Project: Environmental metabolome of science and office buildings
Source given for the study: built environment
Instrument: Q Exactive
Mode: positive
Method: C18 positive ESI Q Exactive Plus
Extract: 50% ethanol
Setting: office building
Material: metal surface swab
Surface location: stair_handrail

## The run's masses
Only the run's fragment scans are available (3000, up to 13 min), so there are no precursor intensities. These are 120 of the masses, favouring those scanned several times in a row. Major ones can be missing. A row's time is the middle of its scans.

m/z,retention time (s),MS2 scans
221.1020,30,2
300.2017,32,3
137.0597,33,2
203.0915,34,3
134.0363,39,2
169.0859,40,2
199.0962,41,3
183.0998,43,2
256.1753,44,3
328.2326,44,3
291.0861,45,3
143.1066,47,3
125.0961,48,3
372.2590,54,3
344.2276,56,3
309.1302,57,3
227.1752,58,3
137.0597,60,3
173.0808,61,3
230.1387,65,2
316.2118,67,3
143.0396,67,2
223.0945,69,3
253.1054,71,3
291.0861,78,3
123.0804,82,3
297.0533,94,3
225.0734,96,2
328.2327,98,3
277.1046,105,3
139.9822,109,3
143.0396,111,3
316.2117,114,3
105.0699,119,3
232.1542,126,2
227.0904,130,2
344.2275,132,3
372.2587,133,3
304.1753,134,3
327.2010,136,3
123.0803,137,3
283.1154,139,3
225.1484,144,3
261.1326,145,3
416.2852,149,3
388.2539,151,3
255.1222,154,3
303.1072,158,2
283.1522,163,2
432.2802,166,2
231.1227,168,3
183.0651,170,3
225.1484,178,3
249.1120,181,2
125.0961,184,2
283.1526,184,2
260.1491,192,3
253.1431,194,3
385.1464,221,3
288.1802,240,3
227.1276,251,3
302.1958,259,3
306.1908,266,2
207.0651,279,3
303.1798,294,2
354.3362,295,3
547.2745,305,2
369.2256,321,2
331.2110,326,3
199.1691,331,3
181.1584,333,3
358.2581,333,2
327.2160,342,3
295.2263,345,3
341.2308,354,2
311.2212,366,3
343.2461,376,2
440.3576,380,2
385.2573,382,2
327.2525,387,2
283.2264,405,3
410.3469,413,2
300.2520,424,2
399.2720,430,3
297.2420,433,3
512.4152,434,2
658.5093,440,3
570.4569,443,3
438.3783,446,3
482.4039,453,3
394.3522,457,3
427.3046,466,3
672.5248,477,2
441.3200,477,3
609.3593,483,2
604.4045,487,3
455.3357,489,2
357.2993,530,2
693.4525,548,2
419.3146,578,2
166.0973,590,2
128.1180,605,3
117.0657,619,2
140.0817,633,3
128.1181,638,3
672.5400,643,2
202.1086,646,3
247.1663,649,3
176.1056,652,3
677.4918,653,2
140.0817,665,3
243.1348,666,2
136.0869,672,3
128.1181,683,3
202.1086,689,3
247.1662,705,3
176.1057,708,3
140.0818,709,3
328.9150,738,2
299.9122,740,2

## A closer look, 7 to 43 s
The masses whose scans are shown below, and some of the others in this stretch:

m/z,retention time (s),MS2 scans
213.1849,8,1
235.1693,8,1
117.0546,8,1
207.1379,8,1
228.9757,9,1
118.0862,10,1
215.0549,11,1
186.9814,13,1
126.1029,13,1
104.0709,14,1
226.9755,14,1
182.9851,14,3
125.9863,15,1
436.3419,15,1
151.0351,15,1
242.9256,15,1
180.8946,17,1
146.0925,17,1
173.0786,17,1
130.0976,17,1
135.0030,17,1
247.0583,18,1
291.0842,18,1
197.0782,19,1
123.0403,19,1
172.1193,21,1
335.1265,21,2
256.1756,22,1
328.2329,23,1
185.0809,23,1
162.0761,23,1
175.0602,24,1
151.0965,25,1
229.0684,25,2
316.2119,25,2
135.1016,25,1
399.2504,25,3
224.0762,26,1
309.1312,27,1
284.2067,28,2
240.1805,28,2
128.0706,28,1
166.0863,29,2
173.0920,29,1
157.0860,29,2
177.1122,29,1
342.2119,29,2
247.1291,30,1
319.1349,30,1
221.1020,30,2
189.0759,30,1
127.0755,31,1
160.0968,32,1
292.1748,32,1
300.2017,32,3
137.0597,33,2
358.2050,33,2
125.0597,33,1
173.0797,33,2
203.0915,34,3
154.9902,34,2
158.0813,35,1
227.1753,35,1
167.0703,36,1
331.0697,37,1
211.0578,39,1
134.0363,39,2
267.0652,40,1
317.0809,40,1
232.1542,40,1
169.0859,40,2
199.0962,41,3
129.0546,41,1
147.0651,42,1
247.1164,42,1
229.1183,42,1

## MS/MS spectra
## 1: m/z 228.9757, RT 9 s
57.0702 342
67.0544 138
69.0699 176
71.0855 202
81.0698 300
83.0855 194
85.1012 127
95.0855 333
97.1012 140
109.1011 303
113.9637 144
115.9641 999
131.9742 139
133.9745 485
Unknown.

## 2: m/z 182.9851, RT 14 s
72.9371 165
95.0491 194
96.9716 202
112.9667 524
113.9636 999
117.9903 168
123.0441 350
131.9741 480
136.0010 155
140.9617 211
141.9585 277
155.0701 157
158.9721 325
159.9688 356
Likely inorganic or metal-containing ion.

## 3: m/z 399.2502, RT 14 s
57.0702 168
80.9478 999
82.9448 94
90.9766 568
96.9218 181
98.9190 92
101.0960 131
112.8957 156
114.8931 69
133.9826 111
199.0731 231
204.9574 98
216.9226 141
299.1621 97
Tentative composition C18H40O7P+. Some main peaks are unassigned, so the spectrum may be mixed.

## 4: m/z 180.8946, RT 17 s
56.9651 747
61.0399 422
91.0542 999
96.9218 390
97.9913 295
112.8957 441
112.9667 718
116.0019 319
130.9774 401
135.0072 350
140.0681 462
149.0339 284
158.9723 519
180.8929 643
Unknown.

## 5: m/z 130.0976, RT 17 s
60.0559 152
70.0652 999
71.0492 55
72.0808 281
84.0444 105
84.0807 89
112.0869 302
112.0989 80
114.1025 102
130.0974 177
C5H12N3O+; most likely C5H11N3O as [M+H]+. No structure assigned.
Annotated peaks: 130.0974 C5H12N3O+ (precursor); 112.0869 C5H10N3+ (loss of H2O); 84.0444 C4H6NO+ (loss of CH6N2); 72.0808 C4H10N+ (loss of CH2N2O); 71.0492 C4H7O+ (loss of CH5N3); 70.0652 C4H8N+ (loss of CH4N2O)
Candidates for C5H11N3O [M+H]+, with the chance of each: 4-guanidinobutanal, N=C(N)NCCCC=O (30%); 2-hydroxypyrrolidine-1-carboximidamide, N=C(N)N1CCCC1O (15%); none of these (55%)

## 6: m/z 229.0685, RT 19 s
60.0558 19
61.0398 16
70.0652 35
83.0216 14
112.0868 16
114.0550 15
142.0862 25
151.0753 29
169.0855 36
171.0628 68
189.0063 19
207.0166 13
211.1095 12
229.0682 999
Small ions: 70.0652 C4H8N+. Possible markers: 70.0652 (proline immonium).

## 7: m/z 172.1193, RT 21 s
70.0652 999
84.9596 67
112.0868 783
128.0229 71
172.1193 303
Ion formula C6H14N5O+; adduct and structure open.
Annotated peaks: 172.1193 C6H14N5O+ (precursor); 112.0868 C5H10N3+ (loss of CH4N2O); 70.0652 C4H8N+ (loss of C2H6N4O)

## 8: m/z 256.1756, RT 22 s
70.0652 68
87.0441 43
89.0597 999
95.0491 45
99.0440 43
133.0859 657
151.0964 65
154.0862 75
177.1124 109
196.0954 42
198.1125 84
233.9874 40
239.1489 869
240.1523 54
Likely pentaethylene glycol, OCCOCCOCCOCCOCCO (C10H22O6, [M+NH4]+). Likely class: Organooxygen compounds.
Annotated peaks: 239.1489 C10H23O6+ (loss of NH3); 177.1124 C8H17O4+ (piece *CCOCCOCCOCCO); 154.0862 C8H12NO2+; 151.0964 C6H15O4+ (piece *OCCOCCOCCO); 133.0859 C6H13O3+ (piece *CCOCCOCCO); 99.0440 C5H7O2+; 95.0491 C6H7O+; 89.0597 C4H9O2+ (piece *CCOCCO); 87.0441 C4H7O2+
Candidates for C10H22O6 [M+NH4]+, with the chance of each: pentaethylene glycol, OCCOCCOCCOCCOCCO (88%); none of these (12%)

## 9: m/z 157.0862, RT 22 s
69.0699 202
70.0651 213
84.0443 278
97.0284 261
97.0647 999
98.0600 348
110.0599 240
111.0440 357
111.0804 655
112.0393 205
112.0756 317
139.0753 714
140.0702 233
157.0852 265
Precursor loses H2O to 139.0753, CH2O2 to 111.0804, C2H6O to 111.0440, C2H4O2 to 97.0647. Small ions: 112.0756 C6H10NO+, 112.0393 C5H6NO2+, 111.0804 C7H11O+, 111.0440 C6H7O2+, 110.0599 C6H8NO+, 98.0600 C5H8NO+, 97.0647 C6H9O+, 97.0284 C5H5O2+, 84.0443 C4H6NO+, 69.0699 C5H9+. Possible markers: 84.0443 (glutamate or glutamine fragment).

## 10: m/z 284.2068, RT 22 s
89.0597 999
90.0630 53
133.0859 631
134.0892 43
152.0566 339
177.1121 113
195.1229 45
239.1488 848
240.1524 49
[M+NH4]+ of C12H26O6; best candidate, uncertain: 3,6,9,12,15-Pentaoxaheptadecan-1-ol, CCOCCOCCOCCOCCOCCO. Likely class: Organooxygen compounds.
Annotated peaks: 239.1488 C10H23O6+ (loss of C2H7N); 195.1229 C8H19O5+ (loss of C4H11NO); 133.0859 C6H13O3+; 89.0597 C4H9O2+
Candidates for C12H26O6 [M+NH4]+, with the chance of each: 3,6,9,12,15-Pentaoxaheptadecan-1-ol, CCOCCOCCOCCOCCOCCO (54%); none of these (46%)

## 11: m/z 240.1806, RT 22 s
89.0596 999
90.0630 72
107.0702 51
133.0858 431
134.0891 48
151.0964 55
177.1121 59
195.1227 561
Likely 3,6,9,12-Tetraoxatetradecan-1-ol, CCOCCOCCOCCOCCO (C10H22O5, [M+NH4]+). Likely class: Organooxygen compounds.
Annotated peaks: 195.1227 C8H19O5+ (loss of C2H7N); 177.1121 C8H17O4+; 151.0964 C6H15O4+ (piece *OCCOCCOCCO); 107.0702 C4H11O3+ (piece *OCCOCCO); 89.0596 C4H9O2+
Candidates for C10H22O5 [M+NH4]+, with the chance of each: 3,6,9,12-Tetraoxatetradecan-1-ol, CCOCCOCCOCCOCCO (76%); none of these (24%)

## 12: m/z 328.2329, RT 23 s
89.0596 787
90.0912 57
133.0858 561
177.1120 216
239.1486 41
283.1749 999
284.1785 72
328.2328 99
[M+NH4]+ of C14H30O7; best candidate, uncertain: CCOCCOCCOCCOCCOCCOCCO. Likely class: Organooxygen compounds.
Annotated peaks: 328.2328 C14H34NO7+ (precursor); 283.1749 C12H27O7+ (loss of C2H7N); 239.1486 C10H23O6+ (loss of C4H11NO); 177.1120 C8H17O4+; 133.0858 C6H13O3+; 89.0596 C4H9O2+
Candidates for C14H30O7 [M+NH4]+, with the chance of each: CCOCCOCCOCCOCCOCCOCCO (62%); none of these (38%)

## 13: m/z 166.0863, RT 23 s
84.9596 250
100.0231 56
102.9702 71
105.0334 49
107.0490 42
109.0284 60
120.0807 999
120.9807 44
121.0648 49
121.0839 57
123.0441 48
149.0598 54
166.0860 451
Likely Phenylalanine, NC(Cc1ccccc1)C(=O)O (C9H11NO2, [M+H]+). Likely class: Carboxylic acids and derivatives.
Annotated peaks: 166.0860 C9H12NO2+ (precursor); 149.0598 C9H9O2+ (loss of NH3); 123.0441 C7H7O2+ (loss of C2H5N); 121.0648 C8H9O+ (loss of CH3NO); 120.0807 C8H10N+ phenylalanine immonium; 109.0284 C6H5O2+ (loss of C3H7N); 107.0490 C7H7O+ (loss of C2H5NO); 105.0334 C7H5O+ (loss of C2H7NO)
Candidates for C9H11NO2 [M+H]+, with the chance of each: Phenylalanine, NC(Cc1ccccc1)C(=O)O (90%); none of these (10%)

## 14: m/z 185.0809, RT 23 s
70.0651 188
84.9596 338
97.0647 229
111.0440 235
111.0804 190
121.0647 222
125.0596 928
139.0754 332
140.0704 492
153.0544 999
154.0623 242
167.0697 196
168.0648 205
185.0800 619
Precursor loses CH4O to 153.0544, CH2O2 to 139.0754, C2H4O2 to 125.0596, CH2O2 + H2O to 121.0647. Small ions: 153.0544 C8H9O3+, 140.0704 C7H10NO2+, 139.0754 C8H11O2+, 125.0596 C7H9O2+, 121.0647 C8H9O+, 111.0804 C7H11O+, 111.0440 C6H7O2+, 97.0647 C6H9O+.

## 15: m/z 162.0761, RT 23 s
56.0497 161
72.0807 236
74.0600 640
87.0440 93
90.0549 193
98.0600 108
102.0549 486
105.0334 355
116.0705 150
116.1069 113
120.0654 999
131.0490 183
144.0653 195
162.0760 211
C6H12NO4+; most likely C6H11NO4 as [M+H]+. No structure assigned. Likely class: Carboxylic acids and derivatives.
Annotated peaks: 162.0760 C6H12NO4+ (precursor); 144.0653 C6H10NO3+ (loss of H2O); 120.0654 C4H10NO3+ (loss of C2H2O); 116.0705 C5H10NO2+ (loss of CH2O2); 102.0549 C4H8NO2+ (loss of C2H4O2); 98.0600 C5H8NO+ (loss of CH2O2 + H2O); 90.0549 C3H8NO2+ (loss of C3H4O2); 87.0440 C4H7O2+ (loss of C2H5NO2); 74.0600 C3H8NO+ (loss of C3H4O3); 72.0807 C4H10N+ (loss of C2H2O4); 56.0497 C3H6N+ (loss of C3H6O4)

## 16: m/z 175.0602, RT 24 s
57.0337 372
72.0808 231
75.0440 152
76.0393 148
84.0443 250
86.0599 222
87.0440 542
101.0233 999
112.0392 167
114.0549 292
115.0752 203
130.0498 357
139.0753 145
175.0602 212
Small ions: 130.0498 C5H8NO3+, 115.0752 C6H11O2+, 114.0549 C5H8NO2+, 112.0392 C5H6NO2+, 101.0233 C4H5O3+, 87.0440 C4H7O2+, 84.0443 C4H6NO+, 75.0440 C3H7O2+, 57.0337 C3H5O+. Possible markers: 84.0443 (glutamate or glutamine fragment).

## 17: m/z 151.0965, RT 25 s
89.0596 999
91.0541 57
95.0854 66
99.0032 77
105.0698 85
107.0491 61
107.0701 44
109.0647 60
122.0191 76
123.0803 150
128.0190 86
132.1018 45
C6H15O4+; most likely C6H14O4 as [M+H]+. No structure assigned.
Annotated peaks: 107.0701 C4H11O3+ (loss of C2H4O); 89.0596 C4H9O2+ (loss of C2H6O2)
Candidates for C6H14O4 [M+H]+, with the chance of each: Triethylene glycol, OCCOCCOCCO (32%); none of these (68%)

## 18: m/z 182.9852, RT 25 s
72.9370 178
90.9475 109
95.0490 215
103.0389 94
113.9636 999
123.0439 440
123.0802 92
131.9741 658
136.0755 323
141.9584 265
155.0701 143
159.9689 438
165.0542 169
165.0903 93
Likely iron adduct ion: FeC5H7N2O2+.

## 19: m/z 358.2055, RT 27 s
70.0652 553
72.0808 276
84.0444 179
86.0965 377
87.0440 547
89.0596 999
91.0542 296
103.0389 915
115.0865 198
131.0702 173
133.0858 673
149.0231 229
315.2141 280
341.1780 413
Precursor loses NH3 to 341.1780. Small ions: 133.0858 C6H13O3+, 131.0702 C6H11O3+, 115.0865 C5H11N2O+, 103.0389 C4H7O3+, 91.0542 C7H7+, 89.0596 C4H9O2+, 87.0440 C4H7O2+, 86.0965 C5H12N+, 84.0444 C4H6NO+, 72.0808 C4H10N+, 70.0652 C4H8N+. Possible markers: 133.0858 (polyethylene glycol unit), 91.0542 (benzyl or tropylium), 89.0596 (polyethylene glycol unit). Candidate ion formulas, none certain: C14H32NO9+ 0.15; C18H32NO4S+ 0.12.

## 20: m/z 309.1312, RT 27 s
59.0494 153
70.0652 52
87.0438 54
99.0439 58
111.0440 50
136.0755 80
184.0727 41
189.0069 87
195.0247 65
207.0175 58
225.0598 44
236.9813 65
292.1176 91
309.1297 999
Small ions: 136.0755 C8H10NO+, 111.0440 C6H7O2+, 99.0439 C5H7O2+, 87.0438 C4H7O2+, 70.0652 C4H8N+, 59.0494 C3H7O+. Possible markers: 136.0755 (tyrosine immonium), 70.0652 (proline immonium).

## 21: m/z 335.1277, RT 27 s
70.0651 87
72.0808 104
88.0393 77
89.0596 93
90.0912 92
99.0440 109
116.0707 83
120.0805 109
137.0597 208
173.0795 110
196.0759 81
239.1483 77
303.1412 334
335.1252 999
Small ions: 120.0805 C8H10N+, 116.0707 C5H10NO2+, 99.0440 C5H7O2+, 90.0912 C4H12NO+, 89.0596 C4H9O2+, 88.0393 C3H6NO2+, 72.0808 C4H10N+, 70.0651 C4H8N+. Possible markers: 120.0805 (phenylalanine immonium), 89.0596 (polyethylene glycol unit), 70.0651 (proline immonium).

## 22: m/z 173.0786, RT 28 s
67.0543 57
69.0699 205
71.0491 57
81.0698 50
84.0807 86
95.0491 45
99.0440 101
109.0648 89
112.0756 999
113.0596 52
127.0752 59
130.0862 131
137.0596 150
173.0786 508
Tentative composition C6H14NaO4+. This spectrum alone may not be enough to confirm it. Some main peaks are unassigned, so the spectrum may be mixed.

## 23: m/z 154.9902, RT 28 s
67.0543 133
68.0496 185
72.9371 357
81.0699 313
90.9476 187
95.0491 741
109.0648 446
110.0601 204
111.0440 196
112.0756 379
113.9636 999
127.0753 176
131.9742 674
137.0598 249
Likely iron adduct ion: FeC4H7N2O+.

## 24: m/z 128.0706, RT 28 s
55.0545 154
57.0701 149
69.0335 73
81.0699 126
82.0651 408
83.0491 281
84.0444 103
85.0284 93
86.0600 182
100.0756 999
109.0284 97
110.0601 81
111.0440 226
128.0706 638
Ion formula C6H10NO2+; adduct and structure open.
Annotated peaks: 128.0706 C6H10NO2+ (precursor); 111.0440 C6H7O2+ (loss of NH3); 110.0601 C6H8NO+ (loss of H2O); 100.0756 C5H10NO+ (loss of CO); 86.0600 C4H8NO+ (loss of C2H2O); 85.0284 C4H5O2+ (loss of C2H5N); 84.0444 C4H6NO+ (loss of C2H4O); 83.0491 C5H7O+ (loss of CH3NO); 82.0651 C5H8N+ (loss of CH2O2); 69.0335 C4H5O+ (loss of C2H5NO); 57.0701 C4H9+ (loss of C2HNO2); 55.0545 C4H7+ (loss of C2H3NO2)

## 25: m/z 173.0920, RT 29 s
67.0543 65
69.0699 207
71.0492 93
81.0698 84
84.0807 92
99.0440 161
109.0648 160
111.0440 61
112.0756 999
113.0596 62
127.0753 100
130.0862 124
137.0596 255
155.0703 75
Ion formula C7H13N2O3+; adduct and structure open. This scan alone may not settle the call.
Annotated peaks: 130.0862 C6H12NO2+ (loss of HNCO); 113.0596 C6H9O2+ (loss of CH4N2O); 112.0756 C6H10NO+ (loss of CH3NO2); 111.0440 C6H7O2+ (loss of CH6N2O); 99.0440 C5H7O2+ (loss of C2H6N2O); 84.0807 C5H10N+ (loss of C2H3NO3); 81.0698 C6H9+ (loss of CH4N2O3); 71.0492 C4H7O+ (loss of C3H6N2O2); 69.0699 C5H9+ (loss of C2H4N2O3); 67.0543 C5H7+ (loss of C2H6N2O3)

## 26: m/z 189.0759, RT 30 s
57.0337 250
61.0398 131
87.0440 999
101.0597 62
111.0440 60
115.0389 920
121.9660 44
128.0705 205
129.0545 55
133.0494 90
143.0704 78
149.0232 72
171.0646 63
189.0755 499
Ion formula C8H13O5+; adduct and structure open.
Annotated peaks: 189.0755 C8H13O5+ (precursor); 171.0646 C8H11O4+ (loss of H2O); 143.0704 C7H11O3+ (loss of CH2O2); 133.0494 C5H9O4+ (loss of C3H4O); 129.0545 C6H9O3+ (loss of C2H4O2); 115.0389 C5H7O3+ (loss of C3H6O2); 111.0440 C6H7O2+ (loss of C2H6O3); 101.0597 C5H9O2+ (loss of C3H4O3); 87.0440 C4H7O2+ (loss of C4H6O3); 57.0337 C3H5O+ (loss of C5H8O4)

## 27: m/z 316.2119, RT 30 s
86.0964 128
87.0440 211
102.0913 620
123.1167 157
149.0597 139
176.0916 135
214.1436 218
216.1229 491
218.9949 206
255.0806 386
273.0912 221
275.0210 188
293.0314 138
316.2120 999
C16H30NO5+; most likely C16H29NO5 as [M+H]+. No structure assigned.
Annotated peaks: 316.2120 C16H30NO5+ (precursor); 216.1229 C10H18NO4+ (loss of C6H12O); 214.1436 C11H20NO3+ (loss of C5H10O2); 176.0916 C7H14NO4+ (loss of C9H16O); 149.0597 C9H9O2+; 123.1167 C9H15+ (loss of C7H15NO5); 102.0913 C5H12NO+; 87.0440 C4H7O2+; 86.0964 C5H12N+
Candidates for C16H29NO5 [M+H]+, with the chance of each: COC(=O)CCC(=O)OCCN1C(C)(C)CC(O)CC1(C)C (38%); C=C(CC(=O)OC)OOCCN1C(C)(C)CC(O)CC1(C)C (17%); COC(=O)CCC(=O)OCCN1C(C)(C)CCC(O)C1(C)C (6%); none of these (39%)

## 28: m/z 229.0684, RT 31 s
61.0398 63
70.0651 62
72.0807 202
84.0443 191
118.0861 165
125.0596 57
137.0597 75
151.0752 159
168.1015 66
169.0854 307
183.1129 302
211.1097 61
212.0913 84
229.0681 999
Small ions: 84.0443 C4H6NO+, 70.0651 C4H8N+. Possible markers: 84.0443 (glutamate or glutamine fragment), 70.0651 (proline immonium).

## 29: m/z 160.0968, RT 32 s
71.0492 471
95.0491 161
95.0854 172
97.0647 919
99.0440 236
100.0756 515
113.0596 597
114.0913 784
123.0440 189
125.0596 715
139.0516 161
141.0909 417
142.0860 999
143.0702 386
Ion formula C7H14NO3+; adduct and structure open.
Annotated peaks: 143.0702 C7H11O3+ (loss of NH3); 125.0596 C7H9O2+ (loss of H2O + NH3); 113.0596 C6H9O2+ (loss of CH5NO); 99.0440 C5H7O2+ (loss of C2H7NO); 97.0647 C6H9O+ (loss of CH5NO2); 95.0491 C6H7O+; 71.0492 C4H7O+ (loss of C3H7NO2)

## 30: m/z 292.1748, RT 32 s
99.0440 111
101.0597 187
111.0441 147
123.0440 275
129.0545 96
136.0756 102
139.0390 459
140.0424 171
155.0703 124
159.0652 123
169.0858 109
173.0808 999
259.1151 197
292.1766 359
Ion formula C13H26NO6+; adduct and structure open. This scan alone may not settle the call.
Annotated peaks: 292.1766 C13H26NO6+ (precursor); 173.0808 C8H13O4+ (loss of C5H13NO2); 159.0652 C7H11O4+ (loss of C6H15NO2); 155.0703 C8H11O3+; 139.0390 C7H7O3+; 136.0756 C8H10NO+; 129.0545 C6H9O3+ (loss of C7H17NO3); 123.0440 C7H7O2+; 111.0441 C6H7O2+; 101.0597 C5H9O2+ (loss of C8H17NO4); 99.0440 C5H7O2+ (loss of C8H19NO4)

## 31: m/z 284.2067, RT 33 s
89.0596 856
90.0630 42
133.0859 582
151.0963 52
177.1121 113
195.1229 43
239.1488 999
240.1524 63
[M+NH4]+ of C12H26O6; best candidate, uncertain: 3,6,9,12,15-Pentaoxaheptadecan-1-ol, CCOCCOCCOCCOCCOCCO. Likely class: Organooxygen compounds.
Annotated peaks: 239.1488 C10H23O6+ (loss of C2H7N); 195.1229 C8H19O5+ (loss of C4H11NO); 151.0963 C6H15O4+ (loss of C6H15NO2); 133.0859 C6H13O3+; 89.0596 C4H9O2+
Candidates for C12H26O6 [M+NH4]+, with the chance of each: 3,6,9,12,15-Pentaoxaheptadecan-1-ol, CCOCCOCCOCCOCCOCCO (55%); none of these (45%)

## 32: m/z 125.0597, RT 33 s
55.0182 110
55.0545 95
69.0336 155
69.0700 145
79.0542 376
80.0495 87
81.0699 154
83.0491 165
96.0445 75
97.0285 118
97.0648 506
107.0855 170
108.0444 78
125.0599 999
Ion formula C7H9O2+; adduct and structure open.
Annotated peaks: 125.0599 C7H9O2+ (precursor); 97.0648 C6H9O+ (loss of CO); 97.0285 C5H5O2+ (loss of C2H4); 83.0491 C5H7O+ (loss of C2H2O); 81.0699 C6H9+ (loss of CO2); 79.0542 C6H7+ (loss of CH2O2); 69.0700 C5H9+ (loss of C2O2); 69.0336 C4H5O+ (loss of C3H4O); 55.0545 C4H7+ (loss of C3H2O2); 55.0182 C3H3O+ (loss of C4H6O)

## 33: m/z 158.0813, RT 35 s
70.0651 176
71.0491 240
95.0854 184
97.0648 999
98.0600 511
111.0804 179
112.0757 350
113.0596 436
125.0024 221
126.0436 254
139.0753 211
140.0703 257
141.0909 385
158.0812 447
C7H12NO3+; most likely C7H11NO3 as [M+H]+. No structure assigned.
Annotated peaks: 158.0812 C7H12NO3+ (precursor); 140.0703 C7H10NO2+ (loss of H2O); 113.0596 C6H9O2+ (loss of CH3NO); 112.0757 C6H10NO+ (loss of CH2O2); 98.0600 C5H8NO+ (loss of C2H4O2); 97.0648 C6H9O+ (loss of CH3NO2); 71.0491 C4H7O+ (loss of C3H5NO2); 70.0651 C4H8N+ (loss of C3H4O3)

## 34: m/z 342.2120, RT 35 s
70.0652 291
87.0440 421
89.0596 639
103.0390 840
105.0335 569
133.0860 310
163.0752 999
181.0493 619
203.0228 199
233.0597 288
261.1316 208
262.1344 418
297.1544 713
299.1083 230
Tentative composition C14H32NO8+.
Annotated peaks: 297.1544 C12H25O8+ (loss of C2H7N); 181.0493 C9H9O4+; 163.0752 C10H11O2+; 133.0860 C6H13O3+; 105.0335 C7H5O+; 103.0390 C4H7O3+; 89.0596 C4H9O2+; 87.0440 C4H7O2+

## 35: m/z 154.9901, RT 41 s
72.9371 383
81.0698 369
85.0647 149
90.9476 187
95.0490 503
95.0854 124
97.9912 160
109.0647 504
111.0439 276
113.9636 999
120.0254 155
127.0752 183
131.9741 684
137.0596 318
Likely iron adduct ion: FeC4H7N2O+.

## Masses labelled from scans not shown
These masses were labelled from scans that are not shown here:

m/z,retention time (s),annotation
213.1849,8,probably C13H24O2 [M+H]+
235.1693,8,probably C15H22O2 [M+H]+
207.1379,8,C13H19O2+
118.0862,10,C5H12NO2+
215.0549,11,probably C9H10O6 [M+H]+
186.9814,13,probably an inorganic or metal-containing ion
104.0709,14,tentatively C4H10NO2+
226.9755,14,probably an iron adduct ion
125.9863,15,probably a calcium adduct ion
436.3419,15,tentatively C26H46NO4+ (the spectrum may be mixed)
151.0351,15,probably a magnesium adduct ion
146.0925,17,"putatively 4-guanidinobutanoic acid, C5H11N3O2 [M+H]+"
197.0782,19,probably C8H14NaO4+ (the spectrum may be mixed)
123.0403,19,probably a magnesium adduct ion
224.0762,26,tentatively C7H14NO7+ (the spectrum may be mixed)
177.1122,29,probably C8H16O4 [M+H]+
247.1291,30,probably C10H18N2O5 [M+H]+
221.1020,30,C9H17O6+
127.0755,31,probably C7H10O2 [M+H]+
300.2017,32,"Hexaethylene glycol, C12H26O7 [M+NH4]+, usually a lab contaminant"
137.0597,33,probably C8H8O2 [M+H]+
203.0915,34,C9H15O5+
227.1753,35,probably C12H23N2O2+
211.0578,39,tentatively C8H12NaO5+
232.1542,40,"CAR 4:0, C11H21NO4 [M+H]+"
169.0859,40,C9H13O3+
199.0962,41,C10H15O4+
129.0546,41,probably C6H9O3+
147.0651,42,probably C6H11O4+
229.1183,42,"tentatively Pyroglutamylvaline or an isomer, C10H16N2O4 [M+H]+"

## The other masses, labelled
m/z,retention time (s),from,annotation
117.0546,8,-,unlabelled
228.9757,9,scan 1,unlabelled
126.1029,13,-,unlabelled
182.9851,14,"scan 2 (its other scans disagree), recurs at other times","probably an inorganic or metal-containing ion (perhaps background, or a peak's tail)"
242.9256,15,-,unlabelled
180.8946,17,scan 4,unlabelled
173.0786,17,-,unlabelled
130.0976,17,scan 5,probably C5H11N3O [M+H]+
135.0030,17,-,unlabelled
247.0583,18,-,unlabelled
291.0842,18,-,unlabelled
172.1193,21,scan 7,C6H14N5O+
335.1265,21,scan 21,unlabelled
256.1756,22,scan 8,"likely pentaethylene glycol, C10H22O6 [M+NH4]+, usually a lab contaminant"
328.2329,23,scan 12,"tentatively CCOCCOCCOCCOCCOCCOCCO, C14H30O7 [M+NH4]+, usually a lab contaminant"
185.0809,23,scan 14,unlabelled
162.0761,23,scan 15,probably C6H11NO4 [M+H]+
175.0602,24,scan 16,unlabelled
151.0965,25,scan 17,probably C6H14O4 [M+H]+
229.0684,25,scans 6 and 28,unlabelled
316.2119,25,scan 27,probably C16H29NO5 [M+H]+
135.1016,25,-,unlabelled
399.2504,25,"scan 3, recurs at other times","tentatively C18H40O7P+ (the spectrum may be mixed) (perhaps background, or a peak's tail)"
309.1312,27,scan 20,unlabelled
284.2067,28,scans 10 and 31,"tentatively 3,6,9,12,15-Pentaoxaheptadecan-1-ol, C12H26O6 [M+NH4]+, usually a lab contaminant"
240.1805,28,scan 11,"likely 3,6,9,12-Tetraoxatetradecan-1-ol, C10H22O5 [M+NH4]+, usually a lab contaminant"
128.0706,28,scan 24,C6H10NO2+
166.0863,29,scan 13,"likely Phenylalanine, C9H11NO2 [M+H]+"
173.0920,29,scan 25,probably C7H13N2O3+
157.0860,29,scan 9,unlabelled
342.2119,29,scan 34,tentatively C14H32NO8+
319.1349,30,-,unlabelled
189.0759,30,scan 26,C8H13O5+
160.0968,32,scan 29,C7H14NO3+
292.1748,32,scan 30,probably C13H26NO6+
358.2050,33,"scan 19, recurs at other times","unlabelled (perhaps background, or a peak's tail)"
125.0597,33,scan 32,C7H9O2+
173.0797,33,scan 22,tentatively C6H14NaO4+ (the spectrum may be mixed)
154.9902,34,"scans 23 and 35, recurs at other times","probably an iron adduct ion (perhaps background, or a peak's tail)"
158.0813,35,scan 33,probably C7H11NO3 [M+H]+
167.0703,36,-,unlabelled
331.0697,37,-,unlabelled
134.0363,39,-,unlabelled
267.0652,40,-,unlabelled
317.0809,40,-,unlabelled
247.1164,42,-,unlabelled